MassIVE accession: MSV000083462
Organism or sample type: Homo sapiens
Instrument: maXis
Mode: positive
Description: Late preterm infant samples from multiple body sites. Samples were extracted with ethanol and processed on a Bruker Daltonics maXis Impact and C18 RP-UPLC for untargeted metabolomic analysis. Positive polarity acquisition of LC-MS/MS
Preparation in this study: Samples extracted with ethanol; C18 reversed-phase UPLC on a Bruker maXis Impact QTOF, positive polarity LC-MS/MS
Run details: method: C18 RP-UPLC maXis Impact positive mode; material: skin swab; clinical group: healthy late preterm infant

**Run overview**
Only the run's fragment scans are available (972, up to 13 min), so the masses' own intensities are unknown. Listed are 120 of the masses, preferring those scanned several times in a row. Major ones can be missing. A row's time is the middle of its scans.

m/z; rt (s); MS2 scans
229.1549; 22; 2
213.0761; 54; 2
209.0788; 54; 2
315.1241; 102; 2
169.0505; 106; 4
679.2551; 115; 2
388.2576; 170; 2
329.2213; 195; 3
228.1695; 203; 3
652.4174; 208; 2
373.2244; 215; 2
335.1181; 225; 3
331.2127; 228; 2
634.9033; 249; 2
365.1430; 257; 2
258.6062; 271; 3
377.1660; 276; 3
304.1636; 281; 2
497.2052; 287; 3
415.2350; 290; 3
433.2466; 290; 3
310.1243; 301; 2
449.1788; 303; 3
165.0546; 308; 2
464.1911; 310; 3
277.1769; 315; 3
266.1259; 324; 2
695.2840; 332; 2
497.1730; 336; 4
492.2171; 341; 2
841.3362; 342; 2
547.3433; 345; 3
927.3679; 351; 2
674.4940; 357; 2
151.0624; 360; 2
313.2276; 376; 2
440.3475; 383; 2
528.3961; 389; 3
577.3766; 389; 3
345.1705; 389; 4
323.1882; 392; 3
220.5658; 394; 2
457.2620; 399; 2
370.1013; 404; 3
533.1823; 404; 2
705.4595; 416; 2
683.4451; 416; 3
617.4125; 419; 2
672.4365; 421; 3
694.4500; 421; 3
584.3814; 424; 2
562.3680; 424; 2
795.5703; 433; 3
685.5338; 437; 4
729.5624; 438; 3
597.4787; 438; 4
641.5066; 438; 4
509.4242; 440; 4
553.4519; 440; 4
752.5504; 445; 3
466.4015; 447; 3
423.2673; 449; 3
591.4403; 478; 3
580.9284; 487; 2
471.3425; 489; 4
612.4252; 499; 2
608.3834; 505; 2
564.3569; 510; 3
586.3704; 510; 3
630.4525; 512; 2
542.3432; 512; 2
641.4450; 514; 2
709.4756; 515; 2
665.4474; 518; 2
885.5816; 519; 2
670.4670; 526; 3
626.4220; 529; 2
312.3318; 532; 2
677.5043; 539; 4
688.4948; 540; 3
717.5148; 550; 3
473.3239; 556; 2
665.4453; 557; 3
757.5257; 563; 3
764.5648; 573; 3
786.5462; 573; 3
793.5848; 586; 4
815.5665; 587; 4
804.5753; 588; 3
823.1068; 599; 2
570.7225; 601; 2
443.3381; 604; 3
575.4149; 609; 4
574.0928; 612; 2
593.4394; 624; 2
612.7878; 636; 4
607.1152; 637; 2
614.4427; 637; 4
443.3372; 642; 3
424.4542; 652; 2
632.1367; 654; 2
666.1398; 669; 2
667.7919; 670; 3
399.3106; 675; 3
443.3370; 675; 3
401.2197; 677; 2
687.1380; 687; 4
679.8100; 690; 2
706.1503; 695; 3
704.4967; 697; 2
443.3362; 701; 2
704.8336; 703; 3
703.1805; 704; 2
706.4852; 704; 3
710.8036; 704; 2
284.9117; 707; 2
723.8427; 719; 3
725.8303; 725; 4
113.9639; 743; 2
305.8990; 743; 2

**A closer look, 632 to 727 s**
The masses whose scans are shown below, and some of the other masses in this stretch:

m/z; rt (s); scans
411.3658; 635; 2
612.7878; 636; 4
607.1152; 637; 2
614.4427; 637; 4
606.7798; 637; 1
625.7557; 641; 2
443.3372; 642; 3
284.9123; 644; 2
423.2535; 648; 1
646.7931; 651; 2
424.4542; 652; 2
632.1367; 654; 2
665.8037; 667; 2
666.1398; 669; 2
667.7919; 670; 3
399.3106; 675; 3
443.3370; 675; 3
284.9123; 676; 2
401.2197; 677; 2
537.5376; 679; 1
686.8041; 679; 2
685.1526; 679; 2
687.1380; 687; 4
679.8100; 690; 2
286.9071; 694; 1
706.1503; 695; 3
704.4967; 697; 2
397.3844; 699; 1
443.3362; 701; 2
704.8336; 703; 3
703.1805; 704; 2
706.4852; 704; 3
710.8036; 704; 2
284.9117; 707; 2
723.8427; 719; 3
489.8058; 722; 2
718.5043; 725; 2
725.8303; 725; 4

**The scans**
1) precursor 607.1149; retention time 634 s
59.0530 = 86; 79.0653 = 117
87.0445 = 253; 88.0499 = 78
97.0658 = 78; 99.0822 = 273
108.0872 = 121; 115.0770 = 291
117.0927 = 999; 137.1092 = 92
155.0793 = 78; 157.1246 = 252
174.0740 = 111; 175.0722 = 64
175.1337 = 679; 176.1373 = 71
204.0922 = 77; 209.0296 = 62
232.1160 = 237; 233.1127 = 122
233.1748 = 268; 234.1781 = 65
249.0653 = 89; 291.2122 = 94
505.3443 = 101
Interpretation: Low-mass fragments fit 137.1092 C8H13N2+, 87.0445 C4H7O2+. No confident formula. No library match.

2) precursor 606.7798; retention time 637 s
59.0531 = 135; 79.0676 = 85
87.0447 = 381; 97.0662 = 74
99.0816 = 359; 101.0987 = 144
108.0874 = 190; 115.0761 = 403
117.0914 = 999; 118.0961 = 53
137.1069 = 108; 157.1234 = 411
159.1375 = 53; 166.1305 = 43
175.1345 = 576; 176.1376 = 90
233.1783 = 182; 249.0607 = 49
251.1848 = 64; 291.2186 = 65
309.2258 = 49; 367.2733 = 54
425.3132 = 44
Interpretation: Low-mass fragments fit 101.0987 C6H13O+, 87.0447 C4H7O2+. No confident formula. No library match.

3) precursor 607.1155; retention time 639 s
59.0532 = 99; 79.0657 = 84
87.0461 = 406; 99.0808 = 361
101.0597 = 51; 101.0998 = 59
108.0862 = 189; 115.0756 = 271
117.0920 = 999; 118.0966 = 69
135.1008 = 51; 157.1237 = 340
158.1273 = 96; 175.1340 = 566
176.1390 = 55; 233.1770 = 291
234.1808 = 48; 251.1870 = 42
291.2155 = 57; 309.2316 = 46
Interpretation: Low-mass fragments fit 135.1008 C6H15O3+, 87.0461 C4H7O2+. No confident formula. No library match.

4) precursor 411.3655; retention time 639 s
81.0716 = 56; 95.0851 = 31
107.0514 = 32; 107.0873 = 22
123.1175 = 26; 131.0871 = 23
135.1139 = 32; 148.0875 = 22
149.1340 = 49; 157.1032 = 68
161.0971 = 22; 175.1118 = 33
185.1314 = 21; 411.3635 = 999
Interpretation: Composition C29H47O+; not identified further. Confidence 0.95. Likely class: Steroids and steroid derivatives. A better scan would help confirm this.
Candidates, with the chance of each:
- Stigmasta-3,5-dien-7-one, CCC(CCC(C)C1CCC2C3C(=O)C=C4C=CCCC4(C)C3CCC12C)C(C)C as [M+H]+, p=21%
- CCC(CCC(C)C1CCC2C3C(=O)C=C4CC(O)CCC4(C)C3CCC12C)C(C)C as [M+H-H2O]+, p=5%
- CCC(CCC(C)C1CCC2C3=CC=C4CC(O)C=CC4(C)C3CCC21C)C(C)C as [M+H]+, p=4%
- other, p=70%
Peak assignments:
- 411.3635 = C29H47O+ (precursor)
- 175.1118 = C12H15O+
- 161.0971 = C11H13O+
- 157.1032 = C12H13+
- 149.1340 = C11H17+
- 131.0871 = C10H11+
- 123.1175 = C9H15+
- 107.0873 = C8H11+
- 107.0514 = C7H7O+
- 95.0851 = C7H11+
- 81.0716 = C6H9+

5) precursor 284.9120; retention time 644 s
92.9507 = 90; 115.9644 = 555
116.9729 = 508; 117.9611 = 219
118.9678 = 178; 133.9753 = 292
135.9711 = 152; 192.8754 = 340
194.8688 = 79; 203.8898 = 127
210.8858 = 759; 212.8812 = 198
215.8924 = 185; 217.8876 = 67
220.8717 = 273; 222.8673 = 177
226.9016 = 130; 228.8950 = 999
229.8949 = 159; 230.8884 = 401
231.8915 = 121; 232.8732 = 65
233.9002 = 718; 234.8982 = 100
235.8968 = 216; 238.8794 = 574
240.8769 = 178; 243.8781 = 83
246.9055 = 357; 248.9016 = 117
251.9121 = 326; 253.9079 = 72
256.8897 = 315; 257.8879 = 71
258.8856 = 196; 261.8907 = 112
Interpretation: Likely inorganic or metal-containing ion. Confidence 0.80.

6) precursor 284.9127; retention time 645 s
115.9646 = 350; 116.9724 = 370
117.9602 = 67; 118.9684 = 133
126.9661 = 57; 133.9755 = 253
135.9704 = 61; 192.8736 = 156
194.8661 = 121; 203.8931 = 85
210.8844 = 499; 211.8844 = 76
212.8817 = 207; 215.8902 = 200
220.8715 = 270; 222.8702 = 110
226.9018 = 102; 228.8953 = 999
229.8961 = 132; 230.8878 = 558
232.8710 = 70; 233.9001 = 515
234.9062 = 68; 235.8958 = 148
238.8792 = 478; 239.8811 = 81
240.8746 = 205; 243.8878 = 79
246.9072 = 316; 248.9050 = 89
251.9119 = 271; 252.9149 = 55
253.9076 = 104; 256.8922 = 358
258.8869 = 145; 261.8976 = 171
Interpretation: Likely inorganic or metal-containing ion. Confidence 0.80.

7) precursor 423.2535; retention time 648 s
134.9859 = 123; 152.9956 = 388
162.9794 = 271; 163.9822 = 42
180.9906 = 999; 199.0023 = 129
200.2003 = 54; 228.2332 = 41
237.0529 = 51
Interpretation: C20H40O7P+; most likely C20H39O7P as [M+H]+. No structure assigned. A better scan would help confirm this. Confidence 0.79.
Candidates for C20H39O7P [M+H]+, with the chance of each:
- dibutyl 2-dibutoxyphosphorylbutanedioate, CCCCOC(=O)CC(C(=O)OCCCC)P(=O)(OCCCC)OCCCC, p=50%
- other, p=50%
Peak assignments:
- 237.0529 = C8H14O6P+
- 180.9906 = C4H6O6P+
- 162.9794 = C4H4O5P+
- 152.9956 = C3H6O5P+
- 134.9859 = C3H4O4P+

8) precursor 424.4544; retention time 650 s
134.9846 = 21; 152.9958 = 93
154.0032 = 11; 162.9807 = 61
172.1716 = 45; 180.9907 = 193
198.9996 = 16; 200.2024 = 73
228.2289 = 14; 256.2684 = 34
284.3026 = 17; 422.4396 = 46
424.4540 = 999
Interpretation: Composition C28H58NO+; not identified further. A better scan would help confirm this.

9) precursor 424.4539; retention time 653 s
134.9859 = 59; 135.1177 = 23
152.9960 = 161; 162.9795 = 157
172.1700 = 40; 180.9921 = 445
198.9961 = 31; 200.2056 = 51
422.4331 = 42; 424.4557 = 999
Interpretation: Tentative composition C28H58NO+. A better scan would help confirm this.

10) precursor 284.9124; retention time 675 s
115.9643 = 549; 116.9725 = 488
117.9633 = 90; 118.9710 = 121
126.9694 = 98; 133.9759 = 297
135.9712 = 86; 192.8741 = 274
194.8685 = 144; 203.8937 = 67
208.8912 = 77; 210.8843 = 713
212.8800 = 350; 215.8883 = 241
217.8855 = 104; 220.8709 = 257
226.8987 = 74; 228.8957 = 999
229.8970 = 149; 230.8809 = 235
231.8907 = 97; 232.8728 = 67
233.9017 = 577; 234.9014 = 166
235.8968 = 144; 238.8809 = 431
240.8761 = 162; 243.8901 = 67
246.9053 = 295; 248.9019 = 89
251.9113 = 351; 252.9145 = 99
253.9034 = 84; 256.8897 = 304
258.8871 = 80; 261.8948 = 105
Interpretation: Likely inorganic or metal-containing ion. Confidence 0.80.

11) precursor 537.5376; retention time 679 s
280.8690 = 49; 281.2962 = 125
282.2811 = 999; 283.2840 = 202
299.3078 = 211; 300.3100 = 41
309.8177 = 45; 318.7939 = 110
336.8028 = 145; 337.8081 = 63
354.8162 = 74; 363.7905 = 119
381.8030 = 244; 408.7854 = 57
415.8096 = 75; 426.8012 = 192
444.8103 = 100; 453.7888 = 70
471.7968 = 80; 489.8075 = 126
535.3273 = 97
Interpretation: Tentatively N-[2-(hexadecanoylamino)ethyl]hexadecanamide, CCCCCCCCCCCCCCCC(=O)NCCNC(=O)CCCCCCCCCCCCCCC or a related isomer (C34H68N2O2, [M+H]+). Confidence 0.65. Likely class: Fatty Acyls.
Peak assignments:
- 299.3078 = C18H39N2O+
- 282.2811 = C18H36NO+
- 281.2962 = C18H37N2+

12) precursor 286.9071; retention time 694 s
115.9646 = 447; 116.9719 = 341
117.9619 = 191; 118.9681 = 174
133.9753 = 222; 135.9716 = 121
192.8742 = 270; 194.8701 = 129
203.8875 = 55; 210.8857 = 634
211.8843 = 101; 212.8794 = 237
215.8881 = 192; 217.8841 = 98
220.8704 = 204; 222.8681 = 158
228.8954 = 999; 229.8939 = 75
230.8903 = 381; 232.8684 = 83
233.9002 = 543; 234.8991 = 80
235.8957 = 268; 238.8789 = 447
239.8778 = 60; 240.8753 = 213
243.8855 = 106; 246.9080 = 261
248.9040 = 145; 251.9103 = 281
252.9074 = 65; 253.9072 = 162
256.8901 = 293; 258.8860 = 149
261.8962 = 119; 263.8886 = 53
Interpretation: Likely inorganic or metal-containing ion. Confidence 0.80.

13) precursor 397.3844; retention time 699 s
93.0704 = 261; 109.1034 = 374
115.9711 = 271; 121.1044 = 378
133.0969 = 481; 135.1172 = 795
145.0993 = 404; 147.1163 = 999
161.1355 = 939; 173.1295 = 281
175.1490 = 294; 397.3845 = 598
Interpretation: Tentative composition C29H49+. A better scan would help confirm this. Confidence 0.82.
Peak assignments:
- 397.3845 = C29H49+ (precursor)
- 175.1490 = C13H19+
- 161.1355 = C12H17+
- 147.1163 = C11H15+
- 135.1172 = C10H15+
- 109.1034 = C8H13+
- 93.0704 = C7H9+

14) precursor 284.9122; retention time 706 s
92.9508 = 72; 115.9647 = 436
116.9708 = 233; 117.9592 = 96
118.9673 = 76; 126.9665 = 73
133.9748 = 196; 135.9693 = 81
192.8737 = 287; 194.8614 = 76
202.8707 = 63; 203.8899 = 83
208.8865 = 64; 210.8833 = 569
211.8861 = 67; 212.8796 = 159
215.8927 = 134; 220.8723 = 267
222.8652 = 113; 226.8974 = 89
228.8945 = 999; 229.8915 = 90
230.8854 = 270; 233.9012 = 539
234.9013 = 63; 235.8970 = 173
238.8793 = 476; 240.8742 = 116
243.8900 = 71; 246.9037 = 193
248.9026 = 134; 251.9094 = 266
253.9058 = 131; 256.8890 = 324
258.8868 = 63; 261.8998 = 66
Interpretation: Likely inorganic or metal-containing ion. Confidence 0.80.

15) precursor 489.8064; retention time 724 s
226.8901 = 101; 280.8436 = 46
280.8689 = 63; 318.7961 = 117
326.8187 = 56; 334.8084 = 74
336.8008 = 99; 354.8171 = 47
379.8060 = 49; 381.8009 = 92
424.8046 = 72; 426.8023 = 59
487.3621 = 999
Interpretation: Likely inorganic or metal-containing ion. Confidence 0.80.

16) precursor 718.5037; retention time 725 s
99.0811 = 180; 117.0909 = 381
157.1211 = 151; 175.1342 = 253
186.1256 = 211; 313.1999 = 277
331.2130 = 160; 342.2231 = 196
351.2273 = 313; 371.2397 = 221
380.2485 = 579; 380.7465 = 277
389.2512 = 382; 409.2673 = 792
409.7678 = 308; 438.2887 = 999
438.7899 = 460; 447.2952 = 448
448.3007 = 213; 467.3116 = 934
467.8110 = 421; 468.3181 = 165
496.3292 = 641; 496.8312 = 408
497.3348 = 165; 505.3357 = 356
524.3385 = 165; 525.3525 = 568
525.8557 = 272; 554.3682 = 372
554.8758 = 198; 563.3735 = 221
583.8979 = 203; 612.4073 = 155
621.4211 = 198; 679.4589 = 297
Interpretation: Ranked ion formulas (unconfirmed): C38H73NO9P+, score 0.15. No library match.

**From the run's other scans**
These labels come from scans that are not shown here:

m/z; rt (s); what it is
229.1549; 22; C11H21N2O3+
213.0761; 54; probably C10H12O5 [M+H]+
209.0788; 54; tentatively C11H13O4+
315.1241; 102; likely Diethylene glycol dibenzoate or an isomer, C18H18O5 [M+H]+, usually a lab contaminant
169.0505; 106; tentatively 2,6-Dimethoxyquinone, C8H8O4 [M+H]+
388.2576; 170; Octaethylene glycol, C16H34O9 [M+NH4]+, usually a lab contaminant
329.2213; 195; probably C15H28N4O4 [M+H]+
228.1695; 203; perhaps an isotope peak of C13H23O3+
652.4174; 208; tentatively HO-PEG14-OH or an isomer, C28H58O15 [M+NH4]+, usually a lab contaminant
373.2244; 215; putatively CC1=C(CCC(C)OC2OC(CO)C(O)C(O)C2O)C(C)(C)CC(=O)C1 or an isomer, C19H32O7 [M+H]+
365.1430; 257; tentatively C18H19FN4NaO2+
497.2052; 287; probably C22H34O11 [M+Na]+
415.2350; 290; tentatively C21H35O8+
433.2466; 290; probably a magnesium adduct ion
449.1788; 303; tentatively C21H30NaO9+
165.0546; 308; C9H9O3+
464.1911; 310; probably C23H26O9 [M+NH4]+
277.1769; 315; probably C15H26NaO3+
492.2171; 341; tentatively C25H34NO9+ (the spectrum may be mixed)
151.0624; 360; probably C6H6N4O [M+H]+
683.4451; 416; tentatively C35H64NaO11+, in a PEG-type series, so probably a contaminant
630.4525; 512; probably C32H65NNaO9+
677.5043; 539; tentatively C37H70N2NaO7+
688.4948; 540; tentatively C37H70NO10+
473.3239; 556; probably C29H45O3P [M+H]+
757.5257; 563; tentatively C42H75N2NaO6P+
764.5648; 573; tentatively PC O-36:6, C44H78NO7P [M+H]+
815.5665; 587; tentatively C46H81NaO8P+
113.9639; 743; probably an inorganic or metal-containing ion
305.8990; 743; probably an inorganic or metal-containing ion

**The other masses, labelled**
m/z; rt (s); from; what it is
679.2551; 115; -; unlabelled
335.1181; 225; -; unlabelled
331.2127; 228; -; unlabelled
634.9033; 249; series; probably a PEG-type polymer or detergent, one of a series with steps of C2H4O
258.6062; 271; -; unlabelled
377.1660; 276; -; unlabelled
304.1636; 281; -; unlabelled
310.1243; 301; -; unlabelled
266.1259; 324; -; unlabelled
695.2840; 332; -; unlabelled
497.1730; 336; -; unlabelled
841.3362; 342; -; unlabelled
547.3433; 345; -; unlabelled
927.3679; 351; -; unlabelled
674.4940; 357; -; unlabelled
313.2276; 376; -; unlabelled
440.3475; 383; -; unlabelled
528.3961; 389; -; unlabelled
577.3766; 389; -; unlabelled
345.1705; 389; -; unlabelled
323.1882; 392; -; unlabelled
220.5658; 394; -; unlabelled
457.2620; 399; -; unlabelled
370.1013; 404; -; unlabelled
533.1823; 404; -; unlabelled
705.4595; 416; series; probably a PEG-type polymer or detergent, one of a series with steps of C2H4O
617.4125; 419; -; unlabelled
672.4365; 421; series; probably a PEG-type polymer or detergent, one of a series with steps of C2H4O
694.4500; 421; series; probably a PEG-type polymer or detergent, one of a series with steps of C2H4O
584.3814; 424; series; probably a PEG-type polymer or detergent, one of a series with steps of C2H4O
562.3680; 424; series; probably a PEG-type polymer or detergent, one of a series with steps of C2H4O
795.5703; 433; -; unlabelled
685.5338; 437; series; probably a PEG-type polymer or detergent, one of a series with steps of C2H4O
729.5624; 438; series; probably a PEG-type polymer or detergent, one of a series with steps of C2H4O
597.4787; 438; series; probably a PEG-type polymer or detergent, one of a series with steps of C2H4O
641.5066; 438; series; probably a PEG-type polymer or detergent, one of a series with steps of C2H4O
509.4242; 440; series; probably a PEG-type polymer or detergent, one of a series with steps of C2H4O
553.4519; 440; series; probably a PEG-type polymer or detergent, one of a series with steps of C2H4O
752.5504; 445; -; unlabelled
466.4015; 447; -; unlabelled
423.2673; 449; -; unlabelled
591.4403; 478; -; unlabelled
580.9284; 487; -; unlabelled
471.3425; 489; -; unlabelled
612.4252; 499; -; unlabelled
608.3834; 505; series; probably a PEG-type polymer or detergent, one of a series with steps of C2H4O
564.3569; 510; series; probably a PEG-type polymer or detergent, one of a series with steps of C2H4O
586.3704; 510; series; probably a PEG-type polymer or detergent, one of a series with steps of C2H4O
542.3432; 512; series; probably a PEG-type polymer or detergent, one of a series with steps of C2H4O
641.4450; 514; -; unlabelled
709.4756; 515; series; probably a PEG-type polymer or detergent, one of a series with steps of C2H4O
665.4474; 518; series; probably a PEG-type polymer or detergent, one of a series with steps of C2H4O
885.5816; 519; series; probably a PEG-type polymer or detergent, one of a series with steps of C2H4O
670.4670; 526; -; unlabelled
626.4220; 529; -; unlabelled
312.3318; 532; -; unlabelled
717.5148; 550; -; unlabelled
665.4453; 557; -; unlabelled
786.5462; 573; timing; probably [M+Na]+ of the molecule that gives 764.5648 (tentatively PC O-36:6)
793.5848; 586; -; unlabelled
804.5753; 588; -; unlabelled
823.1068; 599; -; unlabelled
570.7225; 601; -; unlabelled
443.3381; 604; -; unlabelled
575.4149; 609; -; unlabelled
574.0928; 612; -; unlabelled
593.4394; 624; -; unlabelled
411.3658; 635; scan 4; probably C29H47O+
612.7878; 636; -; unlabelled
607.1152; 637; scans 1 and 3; unlabelled
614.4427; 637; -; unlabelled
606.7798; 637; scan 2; unlabelled
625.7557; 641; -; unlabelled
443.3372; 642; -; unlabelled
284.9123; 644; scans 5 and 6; probably an inorganic or metal-containing ion
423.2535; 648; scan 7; probably C20H39O7P [M+H]+
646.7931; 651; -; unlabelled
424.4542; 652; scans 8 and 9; probably C28H58NO+
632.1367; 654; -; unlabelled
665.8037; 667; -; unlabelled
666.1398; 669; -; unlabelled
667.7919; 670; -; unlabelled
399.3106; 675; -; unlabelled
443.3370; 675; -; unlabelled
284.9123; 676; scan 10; probably an inorganic or metal-containing ion
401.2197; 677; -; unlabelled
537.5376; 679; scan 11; tentatively N-[2-(hexadecanoylamino)ethyl]hexadecanamide or an isomer, C34H68N2O2 [M+H]+, usually a lab contaminant
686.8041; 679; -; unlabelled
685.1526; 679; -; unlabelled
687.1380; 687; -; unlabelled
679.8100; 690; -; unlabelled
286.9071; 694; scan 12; probably an inorganic or metal-containing ion
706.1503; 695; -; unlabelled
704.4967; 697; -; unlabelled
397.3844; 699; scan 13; tentatively C29H49+
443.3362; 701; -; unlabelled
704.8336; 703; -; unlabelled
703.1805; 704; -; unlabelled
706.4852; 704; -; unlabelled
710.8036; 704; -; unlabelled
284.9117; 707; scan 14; probably an inorganic or metal-containing ion
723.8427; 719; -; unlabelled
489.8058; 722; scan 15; probably an inorganic or metal-containing ion
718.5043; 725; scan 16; unlabelled
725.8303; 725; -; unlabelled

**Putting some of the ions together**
- At 573 s, 2 masses probably come from one molecule, tentatively PC O-36:6 (C44H78NO7P): 764.5648 [M+H]+ and 786.5462 [M+Na]+.